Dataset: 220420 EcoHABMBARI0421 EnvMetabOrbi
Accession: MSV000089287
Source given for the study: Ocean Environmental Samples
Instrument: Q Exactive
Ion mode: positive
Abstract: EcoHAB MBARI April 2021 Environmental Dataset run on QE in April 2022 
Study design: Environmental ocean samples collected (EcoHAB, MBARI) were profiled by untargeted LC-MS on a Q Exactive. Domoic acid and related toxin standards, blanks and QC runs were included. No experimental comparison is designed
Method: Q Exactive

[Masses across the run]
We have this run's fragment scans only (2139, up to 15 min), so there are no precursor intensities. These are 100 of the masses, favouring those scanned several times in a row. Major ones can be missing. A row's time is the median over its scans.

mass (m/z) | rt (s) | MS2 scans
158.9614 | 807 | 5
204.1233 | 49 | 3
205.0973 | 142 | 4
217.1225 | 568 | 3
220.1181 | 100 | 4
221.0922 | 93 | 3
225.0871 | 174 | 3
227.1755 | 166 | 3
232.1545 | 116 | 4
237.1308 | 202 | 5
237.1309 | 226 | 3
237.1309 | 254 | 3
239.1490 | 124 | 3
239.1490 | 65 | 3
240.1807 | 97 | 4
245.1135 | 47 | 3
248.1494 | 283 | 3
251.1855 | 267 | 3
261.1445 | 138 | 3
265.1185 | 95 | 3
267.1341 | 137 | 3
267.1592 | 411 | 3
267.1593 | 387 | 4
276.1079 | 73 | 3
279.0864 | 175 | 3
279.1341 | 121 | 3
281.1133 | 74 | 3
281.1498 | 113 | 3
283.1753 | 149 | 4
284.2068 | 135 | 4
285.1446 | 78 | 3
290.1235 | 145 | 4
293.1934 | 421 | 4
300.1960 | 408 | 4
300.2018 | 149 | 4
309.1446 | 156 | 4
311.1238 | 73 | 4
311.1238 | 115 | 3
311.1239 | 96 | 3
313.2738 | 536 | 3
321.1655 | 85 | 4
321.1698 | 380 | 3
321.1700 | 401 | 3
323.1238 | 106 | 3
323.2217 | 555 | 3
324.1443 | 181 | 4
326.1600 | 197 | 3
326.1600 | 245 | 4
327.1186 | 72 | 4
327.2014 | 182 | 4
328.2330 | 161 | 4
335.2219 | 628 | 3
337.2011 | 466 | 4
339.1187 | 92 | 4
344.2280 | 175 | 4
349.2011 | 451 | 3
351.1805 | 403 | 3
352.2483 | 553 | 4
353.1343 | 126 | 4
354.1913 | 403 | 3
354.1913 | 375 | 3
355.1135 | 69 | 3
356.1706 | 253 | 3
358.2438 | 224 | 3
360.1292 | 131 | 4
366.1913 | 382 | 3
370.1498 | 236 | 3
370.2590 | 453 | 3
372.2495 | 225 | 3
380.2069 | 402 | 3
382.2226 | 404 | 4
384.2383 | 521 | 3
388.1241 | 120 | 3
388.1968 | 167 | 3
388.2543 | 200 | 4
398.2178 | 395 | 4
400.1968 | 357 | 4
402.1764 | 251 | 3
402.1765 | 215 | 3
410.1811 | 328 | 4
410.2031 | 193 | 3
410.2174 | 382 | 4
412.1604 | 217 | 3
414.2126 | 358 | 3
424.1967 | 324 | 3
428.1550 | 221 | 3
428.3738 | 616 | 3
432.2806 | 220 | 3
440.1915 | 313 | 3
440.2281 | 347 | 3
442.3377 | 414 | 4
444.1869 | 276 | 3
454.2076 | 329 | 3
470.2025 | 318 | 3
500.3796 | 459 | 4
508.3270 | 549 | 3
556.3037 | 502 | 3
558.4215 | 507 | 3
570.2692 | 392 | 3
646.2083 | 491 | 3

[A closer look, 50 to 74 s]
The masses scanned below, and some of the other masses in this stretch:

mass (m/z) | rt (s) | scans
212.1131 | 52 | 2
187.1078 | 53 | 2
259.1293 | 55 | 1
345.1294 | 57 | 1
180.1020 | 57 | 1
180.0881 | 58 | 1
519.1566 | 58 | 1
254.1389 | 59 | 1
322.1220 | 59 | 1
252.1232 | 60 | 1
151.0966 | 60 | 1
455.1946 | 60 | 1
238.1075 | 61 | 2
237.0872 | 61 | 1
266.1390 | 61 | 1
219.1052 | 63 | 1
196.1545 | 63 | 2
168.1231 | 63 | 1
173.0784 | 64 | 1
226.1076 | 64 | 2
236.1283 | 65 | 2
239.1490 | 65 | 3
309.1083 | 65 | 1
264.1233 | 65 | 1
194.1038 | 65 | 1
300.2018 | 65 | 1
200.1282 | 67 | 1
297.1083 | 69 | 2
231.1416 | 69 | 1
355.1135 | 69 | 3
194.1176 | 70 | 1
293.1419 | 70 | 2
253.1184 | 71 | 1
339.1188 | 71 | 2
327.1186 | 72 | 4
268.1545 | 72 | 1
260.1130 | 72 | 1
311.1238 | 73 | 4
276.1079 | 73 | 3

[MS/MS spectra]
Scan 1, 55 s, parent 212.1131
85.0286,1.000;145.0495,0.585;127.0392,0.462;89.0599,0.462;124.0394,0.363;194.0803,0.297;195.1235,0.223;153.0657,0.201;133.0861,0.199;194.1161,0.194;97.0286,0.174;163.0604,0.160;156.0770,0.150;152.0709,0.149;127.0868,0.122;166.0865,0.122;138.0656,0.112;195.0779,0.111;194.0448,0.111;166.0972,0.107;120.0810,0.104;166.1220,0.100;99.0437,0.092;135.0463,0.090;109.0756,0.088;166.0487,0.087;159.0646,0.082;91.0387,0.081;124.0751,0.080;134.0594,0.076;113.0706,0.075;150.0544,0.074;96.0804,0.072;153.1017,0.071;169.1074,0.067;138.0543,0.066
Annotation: Composition C7H18NO6+; not identified further.
Annotated peaks:
- 163.0604 = C6H11O5+
- 159.0646 = C7H11O4+ (2 H2O + NH3 lost)
- 145.0495 = C6H9O4+
- 133.0861 = C6H13O3+ (CH5NO3 lost)
- 127.0392 = C6H7O3+
- 99.0437 = C5H7O2+
- 97.0286 = C5H5O2+
- 91.0387 = C3H7O3+ (C4H11NO3 lost)
- 89.0599 = C4H9O2+ (C3H9NO4 lost)
- 85.0286 = C4H5O2+

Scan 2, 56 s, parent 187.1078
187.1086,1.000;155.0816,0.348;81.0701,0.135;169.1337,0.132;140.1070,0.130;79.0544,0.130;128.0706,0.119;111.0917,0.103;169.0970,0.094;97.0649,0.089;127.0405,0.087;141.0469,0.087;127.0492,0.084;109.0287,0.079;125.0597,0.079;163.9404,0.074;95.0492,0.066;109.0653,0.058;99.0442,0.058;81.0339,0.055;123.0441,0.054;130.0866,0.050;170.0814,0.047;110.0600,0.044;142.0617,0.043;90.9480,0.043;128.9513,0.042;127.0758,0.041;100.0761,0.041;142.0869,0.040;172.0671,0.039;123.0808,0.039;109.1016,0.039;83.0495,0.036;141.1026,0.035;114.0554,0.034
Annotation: Composition C8H15N2O3+; not identified further.
Annotated peaks:
- 187.1086 = C8H15N2O3+ (precursor)
- 170.0814 = C8H12NO3+ (NH3 lost)
- 169.0970 = C8H13N2O2+ (H2O lost)
- 155.0816 = C7H11N2O2+ (CH4O lost)
- 142.0869 = C7H12NO2+ (CH3NO lost)
- 141.1026 = C7H13N2O+ (CH2O2 lost)
- 130.0866 = C6H12NO2+ (C2H3NO lost)
- 128.0706 = C6H10NO2+ (C2H5NO lost)
- 127.0758 = C7H11O2+ (CH4N2O lost)
- 125.0597 = C7H9O2+ (CH6N2O lost)
- 123.0441 = C7H7O2+
- 114.0554 = C5H8NO2+ (C3H7NO lost)
- 111.0917 = C6H11N2+ (C2H4O3 lost)
- 110.0600 = C6H8NO+ (C2H7NO2 lost)
- 109.0653 = C7H9O+ (CH6N2O2 lost)
- 109.0287 = C6H5O2+
- 100.0761 = C5H10NO+ (C3H5NO2 lost)
- 99.0442 = C5H7O2+ (C3H8N2O lost)
- 97.0649 = C6H9O+ (C2H6N2O2 lost)
- 95.0492 = C6H7O+ (C2H8N2O2 lost)
- 83.0495 = C5H7O+ (C3H8N2O2 lost)
- 81.0701 = C6H9+ (C2H6N2O3 lost)
- 81.0339 = C5H5O+ (C3H10N2O2 lost)
- 79.0544 = C6H7+ (C2H8N2O3 lost)

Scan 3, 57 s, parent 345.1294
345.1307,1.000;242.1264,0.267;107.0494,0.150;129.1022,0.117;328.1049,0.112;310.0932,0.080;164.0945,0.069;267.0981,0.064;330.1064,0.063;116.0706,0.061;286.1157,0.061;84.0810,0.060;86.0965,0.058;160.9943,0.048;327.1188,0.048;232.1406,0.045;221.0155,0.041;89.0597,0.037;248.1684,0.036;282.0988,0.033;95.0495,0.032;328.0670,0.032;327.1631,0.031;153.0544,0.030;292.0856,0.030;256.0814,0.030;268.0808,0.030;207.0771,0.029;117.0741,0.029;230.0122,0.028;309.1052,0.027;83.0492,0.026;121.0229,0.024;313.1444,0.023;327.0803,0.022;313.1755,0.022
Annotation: Tentative composition C14H21N2O8+. This ion alone may not settle the call.
Annotated peaks:
- 345.1307 = C14H21N2O8+ (precursor)
- 330.1064 = C13H18N2O8+•
- 327.1188 = C14H19N2O7+ (H2O lost)
- 310.0932 = C14H16NO7+ (H2O + NH3 lost)
- 286.1157 = C12H18N2O6+•
- 267.0981 = C12H15N2O5+ (C2H6O3 lost)
- 256.0814 = C11H14NO6+ (C3H7NO2 lost)
- 242.1264 = C11H18N2O4+•
- 207.0771 = C10H11N2O3+ (C4H10O5 lost)
- 164.0945 = C9H12N2O+•
- 153.0544 = C8H9O3+ (C6H12N2O5 lost)
- 129.1022 = C6H13N2O+
- 116.0706 = C5H10NO2+
- 107.0494 = C7H7O+
- 95.0495 = C6H7O+
- 89.0597 = C4H9O2+
- 86.0965 = C5H12N+
- 84.0810 = C5H10N+
- 83.0492 = C5H7O+

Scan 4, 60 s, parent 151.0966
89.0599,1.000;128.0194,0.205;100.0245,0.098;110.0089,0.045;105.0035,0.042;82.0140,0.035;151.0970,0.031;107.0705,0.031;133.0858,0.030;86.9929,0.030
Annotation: [M+H]+ of C6H14O4, probably Triethylene glycol, OCCOCCOCCO. Class: Organooxygen compounds.
Annotated peaks:
- 151.0970 = C6H15O4+ (precursor)
- 89.0599 = C4H9O2+ (*CCOCCO)
Candidates for C6H14O4 [M+H]+, with the chance of each:
- Triethylene glycol, OCCOCCOCCO, p=80%
- none of these, p=20%

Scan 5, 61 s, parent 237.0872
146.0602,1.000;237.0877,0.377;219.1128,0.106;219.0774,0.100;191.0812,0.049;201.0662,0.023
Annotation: Composition C11H13N2O4+; not identified further.
Annotated peaks:
- 237.0877 = C11H13N2O4+ (precursor)
- 219.0774 = C11H11N2O3+ (H2O lost)
- 191.0812 = C10H11N2O2+ (CH2O2 lost)
- 146.0602 = C9H8NO+ (C2H5NO3 lost)
Candidates for C11H12N2O4 [M+H]+, with the chance of each:
- 3-(3-hydroxy-2-oxo-2,3-dihydro-1H-indol-3-yl)-alanine, NC(CC1(O)C(=O)Nc2ccccc21)C(=O)O, p=34%
- O=C(O)C(Cc1c[nH]c2ccc(O)cc12)NO, p=6%
- Formylkynurenine, NC(CC(=O)c1ccccc1NC=O)C(=O)O, p=4%
- none of these, p=56%

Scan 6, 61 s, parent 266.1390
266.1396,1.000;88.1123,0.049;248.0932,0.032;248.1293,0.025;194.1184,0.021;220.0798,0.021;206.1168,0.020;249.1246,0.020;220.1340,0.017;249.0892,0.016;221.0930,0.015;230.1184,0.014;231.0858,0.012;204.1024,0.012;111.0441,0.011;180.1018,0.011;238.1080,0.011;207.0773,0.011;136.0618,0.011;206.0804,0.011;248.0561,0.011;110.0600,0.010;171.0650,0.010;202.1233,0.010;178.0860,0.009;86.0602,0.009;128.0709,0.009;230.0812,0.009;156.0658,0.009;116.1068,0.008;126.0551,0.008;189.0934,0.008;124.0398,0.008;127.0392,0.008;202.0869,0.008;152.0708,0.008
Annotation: Composition C14H20NO4+; not identified further.
Annotated peaks:
- 266.1396 = C14H20NO4+ (precursor)
- 248.1293 = C14H18NO3+ (H2O lost)
- 238.1080 = C12H16NO4+ (C2H4 lost)
- 230.1184 = C14H16NO2+ (2 H2O lost)
- 220.1340 = C13H18NO2+ (CH2O2 lost)
- 206.1168 = C12H16NO2+ (C2H4O2 lost)
- 204.1024 = C12H14NO2+ (C2H6O2 lost)
- 202.1233 = C13H16NO+ (CH2O2 + H2O lost)
- 202.0869 = C12H12NO2+
- 194.1184 = C11H16NO2+ (C3H4O2 lost)
- 180.1018 = C10H14NO2+ (C4H6O2 lost)
- 178.0860 = C10H12NO2+ (C4H8O2 lost)
- 171.0650 = C8H11O4+ (C6H9N lost)
- 156.0658 = C7H10NO3+ (C7H10O lost)
- 152.0708 = C8H10NO2+ (C6H10O2 lost)
- 128.0709 = C6H10NO2+ (C8H10O2 lost)
- 127.0392 = C6H7O3+ (C8H13NO lost)
- 126.0551 = C6H8NO2+ (C8H12O2 lost)
- 124.0398 = C6H6NO2+ (C8H14O2 lost)
- 116.1068 = C6H14NO+ (C8H6O3 lost)
- 111.0441 = C6H7O2+ (C8H13NO2 lost)
- 110.0600 = C6H8NO+ (C8H12O3 lost)
- 88.1123 = C5H14N+ (C9H6O4 lost)
- 86.0602 = C4H8NO+ (C10H12O3 lost)

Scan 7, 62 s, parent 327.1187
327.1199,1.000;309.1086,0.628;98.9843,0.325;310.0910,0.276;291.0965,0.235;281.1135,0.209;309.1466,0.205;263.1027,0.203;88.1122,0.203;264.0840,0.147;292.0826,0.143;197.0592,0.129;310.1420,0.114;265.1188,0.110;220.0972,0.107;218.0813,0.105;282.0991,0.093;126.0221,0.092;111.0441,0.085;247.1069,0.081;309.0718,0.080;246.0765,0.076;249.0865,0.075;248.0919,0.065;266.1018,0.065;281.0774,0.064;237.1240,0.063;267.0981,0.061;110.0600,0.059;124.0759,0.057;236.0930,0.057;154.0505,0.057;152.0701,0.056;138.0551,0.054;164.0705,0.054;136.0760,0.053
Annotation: Composition C14H19N2O7+; not identified further.
Annotated peaks:
- 327.1199 = C14H19N2O7+ (precursor)
- 309.1086 = C14H17N2O6+ (H2O lost)
- 292.0826 = C14H14NO6+ (H2O + NH3 lost)
- 281.1135 = C13H17N2O5+ (CH2O2 lost)
- 281.0774 = C12H13N2O6+ (C2H6O lost)
- 267.0981 = C12H15N2O5+ (C2H4O2 lost)
- 266.1018 = C13H16NO5+ (CH3NO2 lost)
- 265.1188 = C13H17N2O4+ (CH2O3 lost)
- 263.1027 = C13H15N2O4+ (CH2O2 + H2O lost)
- 249.0865 = C12H13N2O4+ (C2H6O3 lost)
- 248.0919 = C13H14NO4+ (CH5NO3 lost)
- 247.1069 = C13H15N2O3+ (CH4O4 lost)
- 246.0765 = C13H12NO4+
- 237.1240 = C12H17N2O3+ (C2H2O4 lost)
- 220.0972 = C12H14NO3+ (C2H5NO4 lost)
- 218.0813 = C12H12NO3+ (C2H7NO4 lost)
- 197.0592 = C13H9O2+
- 164.0705 = C9H10NO2+ (C5H9NO5 lost)
- 154.0505 = C7H8NO3+ (C7H11NO4 lost)
- 152.0701 = C8H10NO2+ (C6H9NO5 lost)
- 138.0551 = C7H8NO2+ (C7H11NO5 lost)
- 136.0760 = C8H10NO+ (C6H9NO6 lost)
- 124.0759 = C7H10NO+
- 111.0441 = C6H7O2+
- 110.0600 = C6H8NO+
- 88.1122 = C5H14N+

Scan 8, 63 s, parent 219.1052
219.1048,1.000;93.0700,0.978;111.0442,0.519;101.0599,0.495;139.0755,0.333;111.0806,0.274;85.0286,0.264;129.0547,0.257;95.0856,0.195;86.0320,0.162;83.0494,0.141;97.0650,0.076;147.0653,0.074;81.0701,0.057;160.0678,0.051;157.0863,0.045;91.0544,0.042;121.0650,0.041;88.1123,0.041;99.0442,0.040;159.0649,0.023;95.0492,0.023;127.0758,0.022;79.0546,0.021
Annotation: Tentative composition C10H19O3S+. The call may need more than this one scan.
Annotated peaks:
- 219.1048 = C10H19O3S+ (precursor)
- 157.0863 = C8H13O3+ (C2H6S lost)
- 139.0755 = C8H11O2+
- 129.0547 = C6H9O3+ (C4H10S lost)
- 121.0650 = C8H9O+
- 111.0806 = C7H11O+ (C3H8O2S lost)
- 111.0442 = C6H7O2+
- 101.0599 = C5H9O2+ (C5H10OS lost)
- 99.0442 = C5H7O2+ (C5H12OS lost)
- 97.0650 = C6H9O+ (C4H10O2S lost)
- 95.0856 = C7H11+ (C3H8O3S lost)
- 93.0700 = C7H9+
- 91.0544 = C7H7+
- 85.0286 = C4H5O2+ (C6H14OS lost)
- 83.0494 = C5H7O+ (C5H12O2S lost)
- 81.0701 = C6H9+ (C4H10O3S lost)

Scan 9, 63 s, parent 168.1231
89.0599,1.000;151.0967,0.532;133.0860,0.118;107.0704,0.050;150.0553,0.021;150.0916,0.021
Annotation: Comes out with scan 4, and the two masses fit one molecule, C6H14O4, as [M+H]+ there and [M+NH4]+ here. [M+NH4]+ of C6H14O4, probably Triethylene glycol, OCCOCCOCCO. Class: Organooxygen compounds.
Annotated peaks:
- 151.0967 = C6H15O4+ (NH3 lost)
- 133.0860 = C6H13O3+ (H2O + NH3 lost)
- 107.0704 = C4H11O3+ (*OCCOCCO)
- 89.0599 = C4H9O2+ (*CCOCCO)
Candidates for C6H14O4 [M+NH4]+, with the chance of each:
- Triethylene glycol, OCCOCCOCCO, p=81%
- none of these, p=19%

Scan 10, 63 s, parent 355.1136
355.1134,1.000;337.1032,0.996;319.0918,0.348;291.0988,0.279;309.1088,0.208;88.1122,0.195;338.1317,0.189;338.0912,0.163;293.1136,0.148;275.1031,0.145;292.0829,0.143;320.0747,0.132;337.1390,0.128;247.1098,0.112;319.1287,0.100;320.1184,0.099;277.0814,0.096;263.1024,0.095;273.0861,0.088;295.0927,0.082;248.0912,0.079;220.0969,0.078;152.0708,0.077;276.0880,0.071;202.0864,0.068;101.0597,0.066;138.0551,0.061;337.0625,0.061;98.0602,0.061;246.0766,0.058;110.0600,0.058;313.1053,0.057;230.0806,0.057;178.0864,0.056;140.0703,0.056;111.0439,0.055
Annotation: Likely formula C15H18N2O8 ([M+H]+, ion C15H19N2O8+).
Annotated peaks:
- 355.1134 = C15H19N2O8+ (precursor)
- 337.1032 = C15H17N2O7+ (H2O lost)
- 319.0918 = C15H15N2O6+ (2 H2O lost)
- 309.1088 = C14H17N2O6+ (CH2O2 lost)
- 295.0927 = C13H15N2O6+ (C2H4O2 lost)
- 293.1136 = C14H17N2O5+ (CH2O3 lost)
- 277.0814 = C13H13N2O5+ (C2H6O3 lost)
- 275.1031 = C14H15N2O4+ (CH4O4 lost)
- 263.1024 = C13H15N2O4+ (C2H4O4 lost)
- 248.0912 = C13H14NO4+ (C2H5NO4 lost)
- 246.0766 = C13H12NO4+ (C2H7NO4 lost)
- 230.0806 = C13H12NO3+ (C2H7NO5 lost)
- 220.0969 = C12H14NO3+ (C3H5NO5 lost)
- 202.0864 = C12H12NO2+ (C3H7NO6 lost)
- 178.0864 = C10H12NO2+ (C5H7NO6 lost)
- 152.0708 = C8H10NO2+
- 140.0703 = C7H10NO2+
- 138.0551 = C7H8NO2+
- 111.0439 = C6H7O2+
- 110.0600 = C6H8NO+
- 101.0597 = C5H9O2+
- 98.0602 = C5H8NO+
- 88.1122 = C5H14N+

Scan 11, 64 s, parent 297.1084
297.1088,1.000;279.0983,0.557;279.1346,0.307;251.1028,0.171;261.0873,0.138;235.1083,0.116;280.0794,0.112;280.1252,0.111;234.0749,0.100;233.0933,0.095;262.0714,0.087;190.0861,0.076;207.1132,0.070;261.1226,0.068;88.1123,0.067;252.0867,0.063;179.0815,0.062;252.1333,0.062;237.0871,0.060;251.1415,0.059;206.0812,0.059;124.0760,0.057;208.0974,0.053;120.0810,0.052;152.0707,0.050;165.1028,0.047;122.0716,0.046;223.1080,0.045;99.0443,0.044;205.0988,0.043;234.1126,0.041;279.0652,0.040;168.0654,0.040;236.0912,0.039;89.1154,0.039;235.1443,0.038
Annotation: Composition C13H17N2O6+; not identified further.
Annotated peaks:
- 297.1088 = C13H17N2O6+ (precursor)
- 279.0983 = C13H15N2O5+ (H2O lost)
- 262.0714 = C13H12NO5+ (H2O + NH3 lost)
- 261.0873 = C13H13N2O4+ (2 H2O lost)
- 252.0867 = C12H14NO5+ (CH3NO lost)
- 251.1028 = C12H15N2O4+ (CH2O2 lost)
- 237.0871 = C11H13N2O4+ (C2H4O2 lost)
- 236.0912 = C12H14NO4+ (CH3NO2 lost)
- 235.1083 = C12H15N2O3+ (CH2O3 lost)
- 223.1080 = C11H15N2O3+ (C2H2O3 lost)
- 208.0974 = C11H14NO3+ (C2H3NO3 lost)
- 207.1132 = C11H15N2O2+ (C2H2O4 lost)
- 206.0812 = C11H12NO3+ (C2H5NO3 lost)
- 190.0861 = C11H12NO2+ (C2H5NO4 lost)
- 179.0815 = C9H11N2O2+ (C4H6O4 lost)
- 168.0654 = C8H10NO3+ (C5H7NO3 lost)
- 165.1028 = C9H13N2O+ (C4H4O5 lost)
- 152.0707 = C8H10NO2+ (C5H7NO4 lost)
- 124.0760 = C7H10NO+ (C6H7NO5 lost)
- 120.0810 = C8H10N+ (C5H7NO6 lost)
- 99.0443 = C5H7O2+ (C8H10N2O4 lost)

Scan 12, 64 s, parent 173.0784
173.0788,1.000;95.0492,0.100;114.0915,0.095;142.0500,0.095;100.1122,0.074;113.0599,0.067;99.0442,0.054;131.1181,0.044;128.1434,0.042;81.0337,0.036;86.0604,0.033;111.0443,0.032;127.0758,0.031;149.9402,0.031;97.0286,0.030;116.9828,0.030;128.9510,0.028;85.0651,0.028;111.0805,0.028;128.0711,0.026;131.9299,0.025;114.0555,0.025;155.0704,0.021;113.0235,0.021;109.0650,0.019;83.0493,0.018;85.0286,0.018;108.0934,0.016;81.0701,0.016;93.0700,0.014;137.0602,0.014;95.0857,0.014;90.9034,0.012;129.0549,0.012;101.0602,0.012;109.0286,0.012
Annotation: Appears at about the same time as scan 4, and the two masses fit one molecule, C6H14O4, as [M+H]+ there and [M+Na]+ here. The ion is then C6H14NaO4+.

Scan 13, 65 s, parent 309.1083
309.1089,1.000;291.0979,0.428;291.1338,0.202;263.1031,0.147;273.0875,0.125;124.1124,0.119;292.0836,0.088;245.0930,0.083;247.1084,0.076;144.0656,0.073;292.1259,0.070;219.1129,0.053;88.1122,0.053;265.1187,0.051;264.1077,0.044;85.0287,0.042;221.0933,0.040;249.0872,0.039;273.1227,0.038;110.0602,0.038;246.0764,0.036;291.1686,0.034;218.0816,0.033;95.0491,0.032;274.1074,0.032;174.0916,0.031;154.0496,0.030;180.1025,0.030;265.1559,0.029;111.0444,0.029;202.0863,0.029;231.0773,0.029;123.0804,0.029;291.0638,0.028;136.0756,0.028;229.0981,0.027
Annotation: Likely formula C14H16N2O6 ([M+H]+, ion C14H17N2O6+).
Annotated peaks:
- 309.1089 = C14H17N2O6+ (precursor)
- 291.0979 = C14H15N2O5+ (H2O lost)
- 273.0875 = C14H13N2O4+ (2 H2O lost)
- 265.1187 = C13H17N2O4+ (CO2 lost)
- 263.1031 = C13H15N2O4+ (CH2O2 lost)
- 249.0872 = C12H13N2O4+ (C2H4O2 lost)
- 247.1084 = C13H15N2O3+ (CH2O3 lost)
- 246.0764 = C13H12NO4+ (CH5NO2 lost)
- 245.0930 = C13H13N2O3+ (CH2O2 + H2O lost)
- 231.0773 = C12H11N2O3+ (C2H6O3 lost)
- 229.0981 = C13H13N2O2+ (CH4O4 lost)
- 219.1129 = C12H15N2O2+ (C2H2O4 lost)
- 218.0816 = C12H12NO3+ (C2H5NO3 lost)
- 202.0863 = C12H12NO2+ (C2H5NO4 lost)
- 180.1025 = C10H14NO2+ (C4H3NO4 lost)
- 174.0916 = C11H12NO+ (C3H5NO5 lost)
- 154.0496 = C7H8NO3+ (C7H9NO3 lost)
- 144.0656 = C6H10NO3+ (C8H7NO3 lost)
- 136.0756 = C8H10NO+ (C6H7NO5 lost)
- 124.1124 = C8H14N+ (C6H3NO6 lost)
- 123.0804 = C8H11O+ (C6H6N2O5 lost)
- 111.0444 = C6H7O2+ (C8H10N2O4 lost)
- 110.0602 = C6H8NO+ (C8H9NO5 lost)
- 95.0491 = C6H7O+
- 85.0287 = C4H5O2+

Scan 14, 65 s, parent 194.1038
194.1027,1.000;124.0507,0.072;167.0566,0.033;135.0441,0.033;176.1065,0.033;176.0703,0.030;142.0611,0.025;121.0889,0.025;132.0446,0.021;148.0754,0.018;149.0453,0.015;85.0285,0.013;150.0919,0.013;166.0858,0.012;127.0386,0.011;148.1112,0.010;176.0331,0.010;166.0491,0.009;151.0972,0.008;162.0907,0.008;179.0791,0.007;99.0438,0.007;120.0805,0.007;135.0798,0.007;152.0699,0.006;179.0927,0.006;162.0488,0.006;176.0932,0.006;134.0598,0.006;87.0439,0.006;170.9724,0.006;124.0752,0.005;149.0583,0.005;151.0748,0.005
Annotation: Likely formula C8H11N5O ([M+H]+, ion C8H12N5O+).

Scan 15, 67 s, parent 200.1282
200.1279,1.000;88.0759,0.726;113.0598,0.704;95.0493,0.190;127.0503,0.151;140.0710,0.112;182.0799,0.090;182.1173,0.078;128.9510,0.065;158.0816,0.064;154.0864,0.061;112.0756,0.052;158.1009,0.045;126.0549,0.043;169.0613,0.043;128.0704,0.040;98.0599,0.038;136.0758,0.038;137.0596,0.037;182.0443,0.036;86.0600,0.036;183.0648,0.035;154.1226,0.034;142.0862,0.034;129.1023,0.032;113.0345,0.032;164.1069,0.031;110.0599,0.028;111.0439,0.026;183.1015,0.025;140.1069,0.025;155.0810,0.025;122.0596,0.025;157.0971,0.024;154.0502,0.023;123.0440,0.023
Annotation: Composition C10H18NO3+; not identified further.
Annotated peaks:
- 200.1279 = C10H18NO3+ (precursor)
- 182.1173 = C10H16NO2+ (H2O lost)
- 164.1069 = C10H14NO+ (2 H2O lost)
- 158.0816 = C7H12NO3+ (C3H6 lost)
- 154.1226 = C9H16NO+ (CH2O2 lost)
- 154.0864 = C8H12NO2+ (C2H6O lost)
- 142.0862 = C7H12NO2+ (C3H6O lost)
- 140.0710 = C7H10NO2+ (C3H8O lost)
- 137.0596 = C8H9O2+
- 136.0758 = C8H10NO+
- 128.0704 = C6H10NO2+ (C4H8O lost)
- 126.0549 = C6H8NO2+ (C4H10O lost)
- 113.0598 = C6H9O2+ (C4H9NO lost)
- 112.0756 = C6H10NO+ (C4H8O2 lost)
- 98.0599 = C5H8NO+ (C5H10O2 lost)
- 95.0493 = C6H7O+ (C4H11NO2 lost)
- 88.0759 = C4H10NO+ (C6H8O2 lost)
- 86.0600 = C4H8NO+ (C6H10O2 lost)

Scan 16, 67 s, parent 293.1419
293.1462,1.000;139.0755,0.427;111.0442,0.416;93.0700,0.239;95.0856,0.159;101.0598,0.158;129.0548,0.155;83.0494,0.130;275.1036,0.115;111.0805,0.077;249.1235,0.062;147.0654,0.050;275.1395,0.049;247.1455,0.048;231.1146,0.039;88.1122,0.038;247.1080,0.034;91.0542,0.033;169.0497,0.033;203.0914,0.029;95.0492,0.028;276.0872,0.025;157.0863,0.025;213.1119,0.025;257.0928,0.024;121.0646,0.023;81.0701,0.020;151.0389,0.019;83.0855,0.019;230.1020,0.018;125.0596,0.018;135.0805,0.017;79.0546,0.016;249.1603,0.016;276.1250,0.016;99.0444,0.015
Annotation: Tentative formulas, best first: C13H25O5S+ 0.58. If right, neutral C13H24O5S, [M+H]+. Under C13H25O5S+: fragments: 213.1119 C11H17O4+, 203.0914 C9H15O5+, 157.0863 C8H13O3+, 151.0389 C8H7O3+, 147.0654 C6H11O4+, 139.0755 C8H11O2+, 135.0805 C9H11O+, 129.0548 C6H9O3+, 125.0596 C7H9O2+, 121.0646 C8H9O+, 111.0805 C7H11O+, 111.0442 C6H7O2+, 101.0598 C5H9O2+, 95.0856 C7H11+, 95.0492 C6H7O+, 93.0700 C7H9+, 91.0542 C7H7+, 83.0855 C6H11+, 83.0494 C5H7O+, 81.0701 C6H9+. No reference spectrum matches.

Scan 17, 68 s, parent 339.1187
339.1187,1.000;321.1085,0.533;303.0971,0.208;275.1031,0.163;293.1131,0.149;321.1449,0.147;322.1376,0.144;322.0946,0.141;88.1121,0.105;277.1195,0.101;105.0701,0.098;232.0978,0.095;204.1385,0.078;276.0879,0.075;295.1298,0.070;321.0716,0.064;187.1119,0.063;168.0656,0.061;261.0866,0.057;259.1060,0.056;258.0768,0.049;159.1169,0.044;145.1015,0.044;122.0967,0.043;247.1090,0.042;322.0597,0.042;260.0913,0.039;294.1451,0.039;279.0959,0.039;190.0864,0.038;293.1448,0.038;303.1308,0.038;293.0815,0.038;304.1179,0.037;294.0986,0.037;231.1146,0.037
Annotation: Likely formula C15H18N2O7 ([M+H]+, ion C15H19N2O7+).
Annotated peaks:
- 339.1187 = C15H19N2O7+ (precursor)
- 321.1085 = C15H17N2O6+ (H2O lost)
- 303.0971 = C15H15N2O5+ (2 H2O lost)
- 295.1298 = C14H19N2O5+ (CO2 lost)
- 293.1131 = C14H17N2O5+ (CH2O2 lost)
- 275.1031 = C14H15N2O4+ (CH2O2 + H2O lost)
- 261.0866 = C13H13N2O4+ (C2H6O3 lost)
- 260.0913 = C14H14NO4+ (CH5NO3 lost)
- 259.1060 = C11H17NO6+•
- 258.0768 = C14H12NO4+
- 232.0978 = C13H14NO3+ (C2H5NO4 lost)
- 204.1385 = C13H18NO+ (C2HNO6 lost)
- 190.0864 = C11H12NO2+ (C4H7NO5 lost)
- 187.1119 = C13H15O+ (C2H4N2O6 lost)
- 168.0656 = C8H10NO3+ (C7H9NO4 lost)
- 159.1169 = C12H15+ (C3H4N2O7 lost)
- 145.1015 = C11H13+ (C4H6N2O7 lost)
- 122.0967 = C8H12N+
- 105.0701 = C8H9+
- 88.1121 = C5H14N+

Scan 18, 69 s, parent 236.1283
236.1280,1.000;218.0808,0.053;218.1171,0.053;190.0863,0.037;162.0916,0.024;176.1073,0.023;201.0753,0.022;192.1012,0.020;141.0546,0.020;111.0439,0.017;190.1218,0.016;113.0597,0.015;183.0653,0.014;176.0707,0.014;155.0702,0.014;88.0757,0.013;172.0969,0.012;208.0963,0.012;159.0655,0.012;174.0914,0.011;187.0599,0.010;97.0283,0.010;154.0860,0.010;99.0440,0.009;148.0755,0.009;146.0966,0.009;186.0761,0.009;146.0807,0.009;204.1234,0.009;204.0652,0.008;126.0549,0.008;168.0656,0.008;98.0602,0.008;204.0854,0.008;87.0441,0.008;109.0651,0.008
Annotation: Composition C13H18NO3+; not identified further.
Annotated peaks:
- 236.1280 = C13H18NO3+ (precursor)
- 218.1171 = C13H16NO2+ (H2O lost)
- 208.0963 = C11H14NO3+ (C2H4 lost)
- 192.1012 = C11H14NO2+ (C2H4O lost)
- 190.1218 = C12H16NO+ (CH2O2 lost)
- 190.0863 = C11H12NO2+ (C2H6O lost)
- 176.1073 = C11H14NO+ (C2H4O2 lost)
- 176.0707 = C10H10NO2+ (C3H8O lost)
- 174.0914 = C11H12NO+ (C2H6O2 lost)
- 172.0969 = C8H14NO3+ (C5H4 lost)
- 168.0656 = C8H10NO3+ (C5H8 lost)
- 162.0916 = C10H12NO+ (C3H6O2 lost)
- 155.0702 = C8H11O3+ (C5H7N lost)
- 154.0860 = C8H12NO2+ (C5H6O lost)
- 148.0755 = C9H10NO+ (C4H8O2 lost)
- 146.0966 = C10H12N+ (C3H6O3 lost)
- 146.0807 = C6H12NO3+ (C7H6 lost)
- 141.0546 = C7H9O3+ (C6H9N lost)
- 126.0549 = C6H8NO2+ (C7H10O lost)
- 113.0597 = C6H9O2+ (C7H9NO lost)
- 111.0439 = C6H7O2+ (C7H11NO lost)
- 109.0651 = C7H9O+ (C6H9NO2 lost)
- 99.0440 = C5H7O2+ (C8H11NO lost)
- 98.0602 = C5H8NO+ (C8H10O2 lost)
- 97.0283 = C5H5O2+ (C8H13NO lost)
- 88.0757 = C4H10NO+ (C9H8O2 lost)
- 87.0441 = C4H7O2+ (C9H11NO lost)

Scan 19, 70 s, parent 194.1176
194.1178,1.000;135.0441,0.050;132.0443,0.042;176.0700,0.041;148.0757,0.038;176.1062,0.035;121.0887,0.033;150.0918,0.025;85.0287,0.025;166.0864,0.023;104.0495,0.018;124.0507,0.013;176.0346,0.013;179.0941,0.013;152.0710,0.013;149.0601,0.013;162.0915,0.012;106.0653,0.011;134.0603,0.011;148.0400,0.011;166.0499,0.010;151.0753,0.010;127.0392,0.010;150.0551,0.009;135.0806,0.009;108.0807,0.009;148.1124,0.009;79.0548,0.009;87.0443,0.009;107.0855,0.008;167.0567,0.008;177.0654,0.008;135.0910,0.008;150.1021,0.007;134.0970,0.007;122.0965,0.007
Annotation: Composition C11H16NO2+; not identified further.
Annotated peaks:
- 194.1178 = C11H16NO2+ (precursor)
- 179.0941 = C10H13NO2+•
- 176.1062 = C11H14NO+ (H2O lost)
- 166.0864 = C9H12NO2+ (C2H4 lost)
- 162.0915 = C10H12NO+ (CH4O lost)
- 152.0710 = C8H10NO2+ (C3H6 lost)
- 151.0753 = C9H11O2+ (C2H5N lost)
- 150.0918 = C9H12NO+ (C2H4O lost)
- 150.0551 = C8H8NO2+ (C3H8 lost)
- 149.0601 = C9H9O2+ (C2H7N lost)
- 148.1124 = C10H14N+ (CH2O2 lost)
- 148.0757 = C9H10NO+ (C2H6O lost)
- 135.0806 = C9H11O+ (C2H5NO lost)
- 135.0441 = C8H7O2+ (C3H9N lost)
- 134.0970 = C9H12N+ (C2H4O2 lost)
- 134.0603 = C8H8NO+ (C3H8O lost)
- 132.0443 = C8H6NO+
- 122.0965 = C8H12N+ (C3H4O2 lost)
- 121.0887 = C8H11N+•
- 108.0807 = C7H10N+ (C4H6O2 lost)
- 107.0855 = C8H11+ (C3H5NO2 lost)
- 106.0653 = C7H8N+ (C4H8O2 lost)
- 104.0495 = C7H6N+ (C4H10O2 lost)
- 87.0443 = C4H7O2+ (C7H9N lost)
- 85.0287 = C4H5O2+ (C7H11N lost)
- 79.0548 = C6H7+ (C5H9NO2 lost)
Candidates for C11H15NO2 [M+H]+, with the chance of each:
- Ethyl 4-(dimethylamino)benzoate, CCOC(=O)c1ccc(N(C)C)cc1, p=10%
- none of these, p=90%

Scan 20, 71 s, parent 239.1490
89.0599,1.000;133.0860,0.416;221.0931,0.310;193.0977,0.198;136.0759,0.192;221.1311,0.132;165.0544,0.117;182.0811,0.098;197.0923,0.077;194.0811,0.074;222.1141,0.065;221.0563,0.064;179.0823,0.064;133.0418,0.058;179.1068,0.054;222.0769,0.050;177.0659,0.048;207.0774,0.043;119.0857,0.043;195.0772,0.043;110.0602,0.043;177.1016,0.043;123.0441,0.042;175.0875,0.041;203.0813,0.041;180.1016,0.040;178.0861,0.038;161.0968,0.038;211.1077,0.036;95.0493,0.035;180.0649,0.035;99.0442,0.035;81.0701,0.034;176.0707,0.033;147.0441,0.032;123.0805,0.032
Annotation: Fragments with one fitting formula: 136.0759 C8H10NO+, 133.0860 C6H13O3+, 89.0599 C4H9O2+. Often a marker: 136.0759 (tyrosine immonium), 133.0860 (polyethylene glycol unit), 89.0599 (polyethylene glycol unit); isomers are possible. No formula scored well. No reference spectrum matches.

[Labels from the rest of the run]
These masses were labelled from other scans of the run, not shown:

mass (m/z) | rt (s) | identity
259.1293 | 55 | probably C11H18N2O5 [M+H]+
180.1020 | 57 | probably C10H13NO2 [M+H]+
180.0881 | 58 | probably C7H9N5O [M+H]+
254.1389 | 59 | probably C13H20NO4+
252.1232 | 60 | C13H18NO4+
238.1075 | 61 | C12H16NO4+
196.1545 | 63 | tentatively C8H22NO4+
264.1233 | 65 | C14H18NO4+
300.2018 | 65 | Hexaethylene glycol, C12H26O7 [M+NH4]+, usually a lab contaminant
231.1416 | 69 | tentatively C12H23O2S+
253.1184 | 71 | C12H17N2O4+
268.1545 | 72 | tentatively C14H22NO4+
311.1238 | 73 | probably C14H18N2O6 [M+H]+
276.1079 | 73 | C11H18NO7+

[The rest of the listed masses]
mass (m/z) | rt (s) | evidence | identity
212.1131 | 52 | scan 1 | C7H18NO6+
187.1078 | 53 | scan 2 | C8H15N2O3+
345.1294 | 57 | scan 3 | tentatively C14H21N2O8+
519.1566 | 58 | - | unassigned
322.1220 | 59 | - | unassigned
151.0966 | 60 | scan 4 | likely Triethylene glycol, C6H14O4 [M+H]+, usually a lab contaminant
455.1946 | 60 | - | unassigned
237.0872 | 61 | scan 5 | C11H13N2O4+
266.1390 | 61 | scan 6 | C14H20NO4+
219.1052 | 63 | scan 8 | tentatively C10H19O3S+
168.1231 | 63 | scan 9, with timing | probably [M+NH4]+ of the molecule that gives 151.0966 (likely Triethylene glycol), usually a lab contaminant
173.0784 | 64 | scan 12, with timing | probably [M+Na]+ of the molecule that gives 151.0966 (likely Triethylene glycol), usually a lab contaminant
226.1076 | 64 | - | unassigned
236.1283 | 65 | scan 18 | C13H18NO3+
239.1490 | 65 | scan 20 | unassigned
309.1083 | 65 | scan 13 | probably C14H16N2O6 [M+H]+
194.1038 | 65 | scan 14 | probably C8H11N5O [M+H]+
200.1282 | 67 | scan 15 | C10H18NO3+
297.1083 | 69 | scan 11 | C13H17N2O6+
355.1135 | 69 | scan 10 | probably C15H18N2O8 [M+H]+
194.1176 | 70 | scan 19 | C11H16NO2+
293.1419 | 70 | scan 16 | unassigned
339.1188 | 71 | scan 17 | probably C15H18N2O7 [M+H]+
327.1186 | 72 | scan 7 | C14H19N2O7+
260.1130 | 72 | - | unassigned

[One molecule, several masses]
- At 60 s, 3 masses probably come from one molecule, likely Triethylene glycol (C6H14O4), usually a lab contaminant: 151.0966 [M+H]+, 173.0784 [M+Na]+ and 168.1231 [M+NH4]+.